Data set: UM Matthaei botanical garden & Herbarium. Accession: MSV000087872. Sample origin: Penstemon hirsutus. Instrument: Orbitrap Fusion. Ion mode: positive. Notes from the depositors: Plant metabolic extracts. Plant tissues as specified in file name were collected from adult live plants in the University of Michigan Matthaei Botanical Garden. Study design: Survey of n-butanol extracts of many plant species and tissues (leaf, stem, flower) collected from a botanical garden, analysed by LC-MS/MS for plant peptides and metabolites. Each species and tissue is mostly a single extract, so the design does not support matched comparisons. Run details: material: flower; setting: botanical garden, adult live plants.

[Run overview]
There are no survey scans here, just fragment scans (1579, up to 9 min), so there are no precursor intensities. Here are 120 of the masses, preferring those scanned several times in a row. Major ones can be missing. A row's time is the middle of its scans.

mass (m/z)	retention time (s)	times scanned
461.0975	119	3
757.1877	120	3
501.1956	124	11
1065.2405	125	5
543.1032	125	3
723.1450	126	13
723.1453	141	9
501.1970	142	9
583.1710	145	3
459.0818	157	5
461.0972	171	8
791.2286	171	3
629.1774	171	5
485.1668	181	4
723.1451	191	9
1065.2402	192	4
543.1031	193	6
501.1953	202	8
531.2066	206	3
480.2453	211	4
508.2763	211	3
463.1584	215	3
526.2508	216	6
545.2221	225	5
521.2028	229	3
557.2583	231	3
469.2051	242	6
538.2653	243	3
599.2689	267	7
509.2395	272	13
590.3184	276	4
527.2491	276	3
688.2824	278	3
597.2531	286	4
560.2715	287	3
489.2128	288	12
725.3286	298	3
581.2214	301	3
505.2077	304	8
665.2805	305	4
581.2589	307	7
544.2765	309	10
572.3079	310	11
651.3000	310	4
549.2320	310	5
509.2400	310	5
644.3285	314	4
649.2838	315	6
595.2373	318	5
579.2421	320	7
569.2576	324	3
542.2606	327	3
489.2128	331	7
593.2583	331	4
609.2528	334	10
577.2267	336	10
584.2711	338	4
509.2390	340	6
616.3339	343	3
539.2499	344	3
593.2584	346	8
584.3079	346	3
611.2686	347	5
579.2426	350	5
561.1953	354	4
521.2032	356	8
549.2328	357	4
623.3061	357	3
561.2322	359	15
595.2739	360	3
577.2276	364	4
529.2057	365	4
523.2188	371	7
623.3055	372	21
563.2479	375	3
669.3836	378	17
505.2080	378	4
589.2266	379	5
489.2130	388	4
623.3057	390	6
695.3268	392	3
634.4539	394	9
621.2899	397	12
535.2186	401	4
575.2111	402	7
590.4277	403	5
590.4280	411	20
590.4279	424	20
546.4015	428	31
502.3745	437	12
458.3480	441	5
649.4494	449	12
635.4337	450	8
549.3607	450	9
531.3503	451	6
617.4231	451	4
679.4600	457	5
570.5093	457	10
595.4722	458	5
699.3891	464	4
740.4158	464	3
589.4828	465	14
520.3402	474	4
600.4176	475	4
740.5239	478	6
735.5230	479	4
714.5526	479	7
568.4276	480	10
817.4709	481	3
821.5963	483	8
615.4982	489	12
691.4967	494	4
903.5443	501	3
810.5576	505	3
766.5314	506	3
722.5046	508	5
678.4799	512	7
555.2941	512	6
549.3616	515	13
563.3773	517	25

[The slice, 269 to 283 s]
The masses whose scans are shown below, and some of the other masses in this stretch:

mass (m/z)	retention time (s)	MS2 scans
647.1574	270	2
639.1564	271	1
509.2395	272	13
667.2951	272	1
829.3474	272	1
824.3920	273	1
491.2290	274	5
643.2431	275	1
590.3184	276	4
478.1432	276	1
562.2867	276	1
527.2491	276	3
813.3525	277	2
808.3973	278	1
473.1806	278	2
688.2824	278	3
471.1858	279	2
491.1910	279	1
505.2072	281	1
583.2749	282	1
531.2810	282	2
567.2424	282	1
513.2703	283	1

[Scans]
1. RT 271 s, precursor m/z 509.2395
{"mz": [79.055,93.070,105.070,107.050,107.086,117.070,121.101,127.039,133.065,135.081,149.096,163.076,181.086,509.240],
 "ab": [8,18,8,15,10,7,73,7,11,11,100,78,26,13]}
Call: The ion is C26H37O10+. (p = 0.99).
Assigned peaks:
79.055 C6H7+
93.070 C7H9+
105.070 C8H9+
107.050 C7H7O+
107.086 C8H11+
117.070 C9H9+
121.101 C9H13+
127.039 C6H7O3+
133.065 C9H9O+
135.081 C9H11O+
149.096 C10H13O+
163.076 C10H11O2+
181.086 C10H13O3+
509.240 C26H37O10+ (precursor)

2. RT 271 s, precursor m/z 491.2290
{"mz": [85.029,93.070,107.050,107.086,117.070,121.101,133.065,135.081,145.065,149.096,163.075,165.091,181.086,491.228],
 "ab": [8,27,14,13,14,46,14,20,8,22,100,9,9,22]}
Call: The ion is C26H35O9+. (p = 0.91).
Assigned peaks:
85.029 C4H5O2+
93.070 C7H9+
107.050 C7H7O+
107.086 C8H11+
117.070 C9H9+
121.101 C9H13+
133.065 C9H9O+
135.081 C9H11O+
145.065 C10H9O+
149.096 C10H13O+
163.075 C10H11O2+
165.091 C10H13O2+
181.086 C10H13O3+
491.228 C26H35O9+ (precursor)

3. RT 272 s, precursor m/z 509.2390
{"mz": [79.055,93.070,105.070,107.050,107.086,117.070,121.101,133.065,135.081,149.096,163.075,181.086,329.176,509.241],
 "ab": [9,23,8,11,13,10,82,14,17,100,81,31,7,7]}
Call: The ion is C26H37O10+. (p = 0.99).
Assigned peaks:
79.055 C6H7+
93.070 C7H9+
105.070 C8H9+
107.050 C7H7O+
107.086 C8H11+
117.070 C9H9+
121.101 C9H13+
133.065 C9H9O+
135.081 C9H11O+
149.096 C10H13O+
163.075 C10H11O2+
181.086 C10H13O3+
329.176 C20H25O4+
509.241 C26H37O10+ (precursor)

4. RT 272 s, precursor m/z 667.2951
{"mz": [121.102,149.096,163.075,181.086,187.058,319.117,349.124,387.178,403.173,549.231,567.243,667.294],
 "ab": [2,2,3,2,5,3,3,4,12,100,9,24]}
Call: C31H48NaO14+; most likely C31H48O14 as [M+Na]+. No structure assigned. (p = 0.80).
Assigned peaks:
187.058 C6H12NaO5+
403.173 C20H28NaO7+
549.231 C26H38NaO11+
667.294 C31H48NaO14+ (precursor)

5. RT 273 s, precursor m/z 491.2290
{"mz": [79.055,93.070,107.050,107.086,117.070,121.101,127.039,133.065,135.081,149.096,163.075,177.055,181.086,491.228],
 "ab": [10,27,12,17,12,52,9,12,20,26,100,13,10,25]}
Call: The ion is C26H35O9+. (p = 0.91).
Assigned peaks:
79.055 C6H7+
93.070 C7H9+
107.050 C7H7O+
107.086 C8H11+
117.070 C9H9+
121.101 C9H13+
127.039 C6H7O3+
133.065 C9H9O+
135.081 C9H11O+
149.096 C10H13O+
163.075 C10H11O2+
177.055 C10H9O3+
181.086 C10H13O3+
491.228 C26H35O9+ (precursor)

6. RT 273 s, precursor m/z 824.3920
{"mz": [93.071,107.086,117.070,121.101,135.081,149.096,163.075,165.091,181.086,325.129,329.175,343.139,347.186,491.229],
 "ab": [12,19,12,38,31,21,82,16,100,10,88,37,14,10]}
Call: Small ions: 135.081 C9H11O+, 121.101 C9H13+, 117.070 C9H9+, 107.086 C8H11+, 93.071 C7H9+. No formula scored well. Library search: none.

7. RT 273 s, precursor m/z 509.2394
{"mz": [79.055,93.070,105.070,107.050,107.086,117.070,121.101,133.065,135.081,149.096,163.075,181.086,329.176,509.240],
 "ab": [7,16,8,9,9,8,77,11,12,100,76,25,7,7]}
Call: The ion is C26H37O10+. (p = 0.99).
Assigned peaks:
79.055 C6H7+
93.070 C7H9+
105.070 C8H9+
107.050 C7H7O+
107.086 C8H11+
117.070 C9H9+
121.101 C9H13+
133.065 C9H9O+
135.081 C9H11O+
149.096 C10H13O+
163.075 C10H11O2+
181.086 C10H13O3+
329.176 C20H25O4+
509.240 C26H37O10+ (precursor)

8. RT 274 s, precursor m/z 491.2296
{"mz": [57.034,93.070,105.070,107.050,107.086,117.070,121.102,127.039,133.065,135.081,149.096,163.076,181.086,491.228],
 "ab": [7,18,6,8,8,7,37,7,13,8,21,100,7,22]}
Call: The ion is C26H35O9+. (p = 0.91).
Assigned peaks:
57.034 C3H5O+
93.070 C7H9+
105.070 C8H9+
107.050 C7H7O+
107.086 C8H11+
117.070 C9H9+
121.102 C9H13+
127.039 C6H7O3+
133.065 C9H9O+
135.081 C9H11O+
149.096 C10H13O+
163.076 C10H11O2+
181.086 C10H13O3+
491.228 C26H35O9+ (precursor)

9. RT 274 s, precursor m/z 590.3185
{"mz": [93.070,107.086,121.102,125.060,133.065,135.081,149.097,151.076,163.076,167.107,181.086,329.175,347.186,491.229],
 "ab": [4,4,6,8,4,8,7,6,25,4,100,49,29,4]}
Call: Small ions: 149.097 C10H13O+, 135.081 C9H11O+, 125.060 C7H9O2+, 121.102 C9H13+. No formula scored well. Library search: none.

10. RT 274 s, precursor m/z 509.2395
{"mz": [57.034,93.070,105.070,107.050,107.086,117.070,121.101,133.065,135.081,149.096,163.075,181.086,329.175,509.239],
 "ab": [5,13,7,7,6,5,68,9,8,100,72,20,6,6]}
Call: The ion is C26H37O10+. (p = 0.99).
Assigned peaks:
57.034 C3H5O+
93.070 C7H9+
105.070 C8H9+
107.050 C7H7O+
107.086 C8H11+
117.070 C9H9+
121.101 C9H13+
133.065 C9H9O+
135.081 C9H11O+
149.096 C10H13O+
163.075 C10H11O2+
181.086 C10H13O3+
329.175 C20H25O4+
509.239 C26H37O10+ (precursor)

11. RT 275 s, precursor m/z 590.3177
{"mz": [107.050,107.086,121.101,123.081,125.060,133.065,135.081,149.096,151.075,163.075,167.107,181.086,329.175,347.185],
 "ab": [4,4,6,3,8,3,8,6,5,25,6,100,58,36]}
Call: Small ions: 149.096 C10H13O+, 135.081 C9H11O+, 125.060 C7H9O2+, 121.101 C9H13+. No formula scored well. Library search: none.

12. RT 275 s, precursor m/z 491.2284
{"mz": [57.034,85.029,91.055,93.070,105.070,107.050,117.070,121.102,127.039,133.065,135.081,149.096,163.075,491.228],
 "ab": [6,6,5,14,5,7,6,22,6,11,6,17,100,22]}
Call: The ion is C26H35O9+. (p = 0.91).
Assigned peaks:
57.034 C3H5O+
85.029 C4H5O2+
91.055 C7H7+
93.070 C7H9+
105.070 C8H9+
107.050 C7H7O+
117.070 C9H9+
121.102 C9H13+
127.039 C6H7O3+
133.065 C9H9O+
135.081 C9H11O+
149.096 C10H13O+
163.075 C10H11O2+
491.228 C26H35O9+ (precursor)

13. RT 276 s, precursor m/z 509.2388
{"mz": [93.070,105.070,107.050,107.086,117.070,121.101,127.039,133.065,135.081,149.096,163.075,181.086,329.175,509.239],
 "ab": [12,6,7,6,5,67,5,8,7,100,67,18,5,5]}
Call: The ion is C26H37O10+. (p = 0.99).
Assigned peaks:
93.070 C7H9+
105.070 C8H9+
107.050 C7H7O+
107.086 C8H11+
117.070 C9H9+
121.101 C9H13+
127.039 C6H7O3+
133.065 C9H9O+
135.081 C9H11O+
149.096 C10H13O+
163.075 C10H11O2+
181.086 C10H13O3+
329.175 C20H25O4+
509.239 C26H37O10+ (precursor)

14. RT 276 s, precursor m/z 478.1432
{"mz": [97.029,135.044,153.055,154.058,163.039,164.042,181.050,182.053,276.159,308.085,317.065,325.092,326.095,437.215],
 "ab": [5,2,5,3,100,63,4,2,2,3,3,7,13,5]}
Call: Candidate ion formulas, none certain: C21H24N3O10+ 0.11. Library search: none.

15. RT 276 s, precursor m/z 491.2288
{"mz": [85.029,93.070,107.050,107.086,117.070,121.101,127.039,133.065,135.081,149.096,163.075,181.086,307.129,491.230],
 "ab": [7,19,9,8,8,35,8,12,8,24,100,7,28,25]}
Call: The ion is C26H35O9+. (p = 0.91).
Assigned peaks:
85.029 C4H5O2+
93.070 C7H9+
107.050 C7H7O+
107.086 C8H11+
117.070 C9H9+
121.101 C9H13+
127.039 C6H7O3+
133.065 C9H9O+
135.081 C9H11O+
149.096 C10H13O+
163.075 C10H11O2+
181.086 C10H13O3+
491.230 C26H35O9+ (precursor)

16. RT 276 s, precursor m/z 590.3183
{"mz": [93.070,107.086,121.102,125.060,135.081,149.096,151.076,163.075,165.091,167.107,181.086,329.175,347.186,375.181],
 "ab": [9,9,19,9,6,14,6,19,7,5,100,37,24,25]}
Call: Small ions: 125.060 C7H9O2+, 121.102 C9H13+, 107.086 C8H11+, 93.070 C7H9+. No formula scored well. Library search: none.

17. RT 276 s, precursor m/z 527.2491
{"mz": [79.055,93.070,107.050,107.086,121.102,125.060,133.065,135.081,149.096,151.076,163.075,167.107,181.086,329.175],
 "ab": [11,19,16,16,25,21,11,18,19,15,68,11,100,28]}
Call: C26H39O11+; most likely C26H38O11 as [M+H]+. No structure assigned. (p = 0.71). Likely class: Prenol lipids.
Assigned peaks:
79.055 C6H7+
93.070 C7H9+
107.050 C7H7O+
107.086 C8H11+
121.102 C9H13+
125.060 C7H9O2+
133.065 C9H9O+
135.081 C9H11O+
149.096 C10H13O+
151.076 C9H11O2+
163.075 C10H11O2+
167.107 C10H15O2+
181.086 C10H13O3+
329.175 C20H25O4+

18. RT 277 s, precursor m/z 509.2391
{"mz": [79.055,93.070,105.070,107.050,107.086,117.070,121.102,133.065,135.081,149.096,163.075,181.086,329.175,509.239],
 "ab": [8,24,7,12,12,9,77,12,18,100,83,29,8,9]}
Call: Elutes with scan 17, and together they fit one molecule, C26H38O11, as [M+H]+ there and [M+H-H2O]+ here. So this ion is probably C26H37O10+.
Assigned peaks:
79.055 C6H7+
93.070 C7H9+
105.070 C8H9+
107.050 C7H7O+
107.086 C8H11+
117.070 C9H9+
121.102 C9H13+
133.065 C9H9O+
135.081 C9H11O+
149.096 C10H13O+
163.075 C10H11O2+
181.086 C10H13O3+
329.175 C20H25O4+
509.239 C26H37O10+ (precursor)

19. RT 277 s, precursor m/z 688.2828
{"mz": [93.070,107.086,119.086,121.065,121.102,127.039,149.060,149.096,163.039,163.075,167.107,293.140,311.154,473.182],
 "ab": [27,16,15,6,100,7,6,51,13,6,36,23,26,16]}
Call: C31H46NO16+; most likely C31H42O16 as [M+NH4]+. No structure assigned. (p = 0.97).
Assigned peaks:
93.070 C7H9+
107.086 C8H11+
119.086 C9H11+
121.065 C8H9O+
121.102 C9H13+
127.039 C6H7O3+
149.060 C9H9O2+
149.096 C10H13O+
163.039 C9H7O3+
163.075 C10H11O2+
167.107 C10H15O2+
293.140 C16H21O5+

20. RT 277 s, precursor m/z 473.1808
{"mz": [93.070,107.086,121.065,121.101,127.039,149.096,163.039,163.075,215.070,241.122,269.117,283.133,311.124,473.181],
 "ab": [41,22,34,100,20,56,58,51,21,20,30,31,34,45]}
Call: The ion is C25H29O9+. (p = 0.91).
Assigned peaks:
93.070 C7H9+
107.086 C8H11+
121.065 C8H9O+
121.101 C9H13+
127.039 C6H7O3+
149.096 C10H13O+
163.039 C9H7O3+
163.075 C10H11O2+
215.070 C13H11O3+
241.122 C16H17O2+
269.117 C17H17O3+
283.133 C18H19O3+
473.181 C25H29O9+ (precursor)

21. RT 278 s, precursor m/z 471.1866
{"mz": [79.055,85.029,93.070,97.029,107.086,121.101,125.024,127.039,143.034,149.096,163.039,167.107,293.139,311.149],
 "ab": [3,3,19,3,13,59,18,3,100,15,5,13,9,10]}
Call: C22H31O11+; most likely C22H30O11 as [M+H]+. No structure assigned. (p = 0.90). Likely class: Saccharolipids.
Structure candidates for C22H30O11 [M+H]+, most likely first:
0.06 C=CC(C)(O)CCC=C(C)C(=O)OCC1OC(Oc2c(CO)occc2=O)C(O)C(O)C1O (in silico)
0.05 CC(C)(O)C1CC=C(C(=O)OCC2OC(Oc3c(CO)occc3=O)C(O)C(O)C2O)CC1 (in silico)
0.89 other
Assigned peaks:
93.070 C7H9+
107.086 C8H11+
121.101 C9H13+
125.024 C6H5O3+
143.034 C6H7O4+
149.096 C10H13O+
163.039 C9H7O3+
167.107 C10H15O2+
293.139 C16H21O5+
311.149 C16H23O6+

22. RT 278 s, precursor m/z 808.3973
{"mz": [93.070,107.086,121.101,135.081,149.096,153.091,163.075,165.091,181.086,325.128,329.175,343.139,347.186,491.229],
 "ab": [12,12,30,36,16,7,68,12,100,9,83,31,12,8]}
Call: Small ions: 135.081 C9H11O+, 121.101 C9H13+, 107.086 C8H11+, 93.070 C7H9+. No formula scored well. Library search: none.

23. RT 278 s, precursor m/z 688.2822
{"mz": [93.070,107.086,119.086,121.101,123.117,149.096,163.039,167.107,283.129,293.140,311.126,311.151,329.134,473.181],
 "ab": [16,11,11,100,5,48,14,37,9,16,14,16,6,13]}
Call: C31H46NO16+; most likely C31H42O16 as [M+NH4]+. No structure assigned. (p = 0.98).
Assigned peaks:
93.070 C7H9+
107.086 C8H11+
119.086 C9H11+
121.101 C9H13+
123.117 C9H15+
149.096 C10H13O+
163.039 C9H7O3+
167.107 C10H15O2+
293.140 C16H21O5+
311.151 C19H21NO3+•
329.134 C26H17+

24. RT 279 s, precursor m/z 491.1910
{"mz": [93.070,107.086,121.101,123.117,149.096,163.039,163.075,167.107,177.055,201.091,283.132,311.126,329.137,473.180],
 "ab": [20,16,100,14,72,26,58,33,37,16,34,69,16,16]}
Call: The ion is C25H31O10+. (p = 0.96).
Assigned peaks:
93.070 C7H9+
107.086 C8H11+
121.101 C9H13+
123.117 C9H15+
149.096 C10H13O+
163.039 C9H7O3+
163.075 C10H11O2+
167.107 C10H15O2+
177.055 C10H9O3+
201.091 C13H13O2+
283.132 C18H19O3+
473.180 C25H29O9+ loss of H2O

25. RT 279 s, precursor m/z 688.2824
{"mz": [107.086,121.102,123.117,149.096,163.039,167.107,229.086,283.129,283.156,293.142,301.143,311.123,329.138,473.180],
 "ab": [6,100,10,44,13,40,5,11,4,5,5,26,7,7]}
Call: The ion is C31H46NO16+. (p = 0.98).
Assigned peaks:
107.086 C8H11+
121.102 C9H13+
123.117 C9H15+
149.096 C10H13O+
163.039 C9H7O3+
167.107 C10H15O2+
229.086 C14H13O3+
283.156 C15H23O5+
301.143 C18H21O4+
329.138 C19H21O5+

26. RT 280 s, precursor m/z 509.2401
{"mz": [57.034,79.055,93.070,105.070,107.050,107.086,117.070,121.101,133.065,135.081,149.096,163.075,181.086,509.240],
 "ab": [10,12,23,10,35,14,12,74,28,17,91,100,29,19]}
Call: Elutes with scan 17, and together they fit one molecule, C26H38O11, as [M+H]+ there and [M+H-H2O]+ here. So this ion is probably C26H37O10+.
Assigned peaks:
57.034 C3H5O+
79.055 C6H7+
93.070 C7H9+
105.070 C8H9+
107.050 C7H7O+
107.086 C8H11+
117.070 C9H9+
121.101 C9H13+
133.065 C9H9O+
135.081 C9H11O+
149.096 C10H13O+
163.075 C10H11O2+
181.086 C10H13O3+
509.240 C26H37O10+ (precursor)

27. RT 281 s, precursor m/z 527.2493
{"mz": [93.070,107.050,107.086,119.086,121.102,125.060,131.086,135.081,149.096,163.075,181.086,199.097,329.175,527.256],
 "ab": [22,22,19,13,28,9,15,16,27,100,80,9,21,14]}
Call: C26H39O11+; most likely C26H38O11 as [M+H]+. No structure assigned. (p = 0.71). Likely class: Prenol lipids.
Assigned peaks:
93.070 C7H9+
107.050 C7H7O+
107.086 C8H11+
119.086 C9H11+
121.102 C9H13+
125.060 C7H9O2+
131.086 C10H11+
135.081 C9H11O+
149.096 C10H13O+
163.075 C10H11O2+
181.086 C10H13O3+
199.097 C10H15O4+
329.175 C20H25O4+
527.256 C26H39O11+ (precursor)

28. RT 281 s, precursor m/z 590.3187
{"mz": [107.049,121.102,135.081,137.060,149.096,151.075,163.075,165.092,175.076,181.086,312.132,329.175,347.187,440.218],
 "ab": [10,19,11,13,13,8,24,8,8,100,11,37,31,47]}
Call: Small ions: 135.081 C9H11O+, 121.102 C9H13+, 107.049 C7H7O+. No formula scored well. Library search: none.

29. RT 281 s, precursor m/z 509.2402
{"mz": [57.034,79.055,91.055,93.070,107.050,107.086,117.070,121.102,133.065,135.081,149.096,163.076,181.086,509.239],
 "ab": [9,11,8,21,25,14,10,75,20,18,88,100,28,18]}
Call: Comes out with scan 17, and together they fit one molecule, C26H38O11, as [M+H]+ there and [M+H-H2O]+ here. The ion is then C26H37O10+.
Assigned peaks:
57.034 C3H5O+
79.055 C6H7+
91.055 C7H7+
93.070 C7H9+
107.050 C7H7O+
107.086 C8H11+
117.070 C9H9+
121.102 C9H13+
133.065 C9H9O+
135.081 C9H11O+
149.096 C10H13O+
163.076 C10H11O2+
181.086 C10H13O3+
509.239 C26H37O10+ (precursor)

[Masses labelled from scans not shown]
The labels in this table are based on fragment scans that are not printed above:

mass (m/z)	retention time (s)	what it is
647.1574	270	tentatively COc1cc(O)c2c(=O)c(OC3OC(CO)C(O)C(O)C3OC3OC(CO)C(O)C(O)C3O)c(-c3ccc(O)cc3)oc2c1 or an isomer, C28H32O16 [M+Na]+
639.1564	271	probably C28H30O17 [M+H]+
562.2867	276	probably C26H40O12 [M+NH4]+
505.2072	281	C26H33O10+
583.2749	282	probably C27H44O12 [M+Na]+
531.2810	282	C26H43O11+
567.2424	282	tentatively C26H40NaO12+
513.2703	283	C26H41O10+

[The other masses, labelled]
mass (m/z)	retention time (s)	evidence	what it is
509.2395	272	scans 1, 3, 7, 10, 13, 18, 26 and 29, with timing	probably [M+H-H2O]+ of the molecule that gives 527.2491 (C26H38O11)
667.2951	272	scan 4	probably C31H48O14 [M+Na]+
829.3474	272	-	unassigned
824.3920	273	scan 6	unassigned
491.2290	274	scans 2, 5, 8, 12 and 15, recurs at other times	C26H35O9+ (perhaps background, or a peak's tail)
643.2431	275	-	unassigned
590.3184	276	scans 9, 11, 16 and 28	unassigned
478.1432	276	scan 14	unassigned
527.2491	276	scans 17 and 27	probably C26H38O11 [M+H]+
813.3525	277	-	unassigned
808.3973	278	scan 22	unassigned
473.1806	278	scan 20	C25H29O9+
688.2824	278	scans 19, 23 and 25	probably C31H42O16 [M+NH4]+
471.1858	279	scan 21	probably C22H30O11 [M+H]+
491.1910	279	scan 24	C25H31O10+

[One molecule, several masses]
- At 276 s, 2 masses probably come from one molecule, C26H38O11: 527.2491 [M+H]+ and 509.2395 [M+H-H2O]+.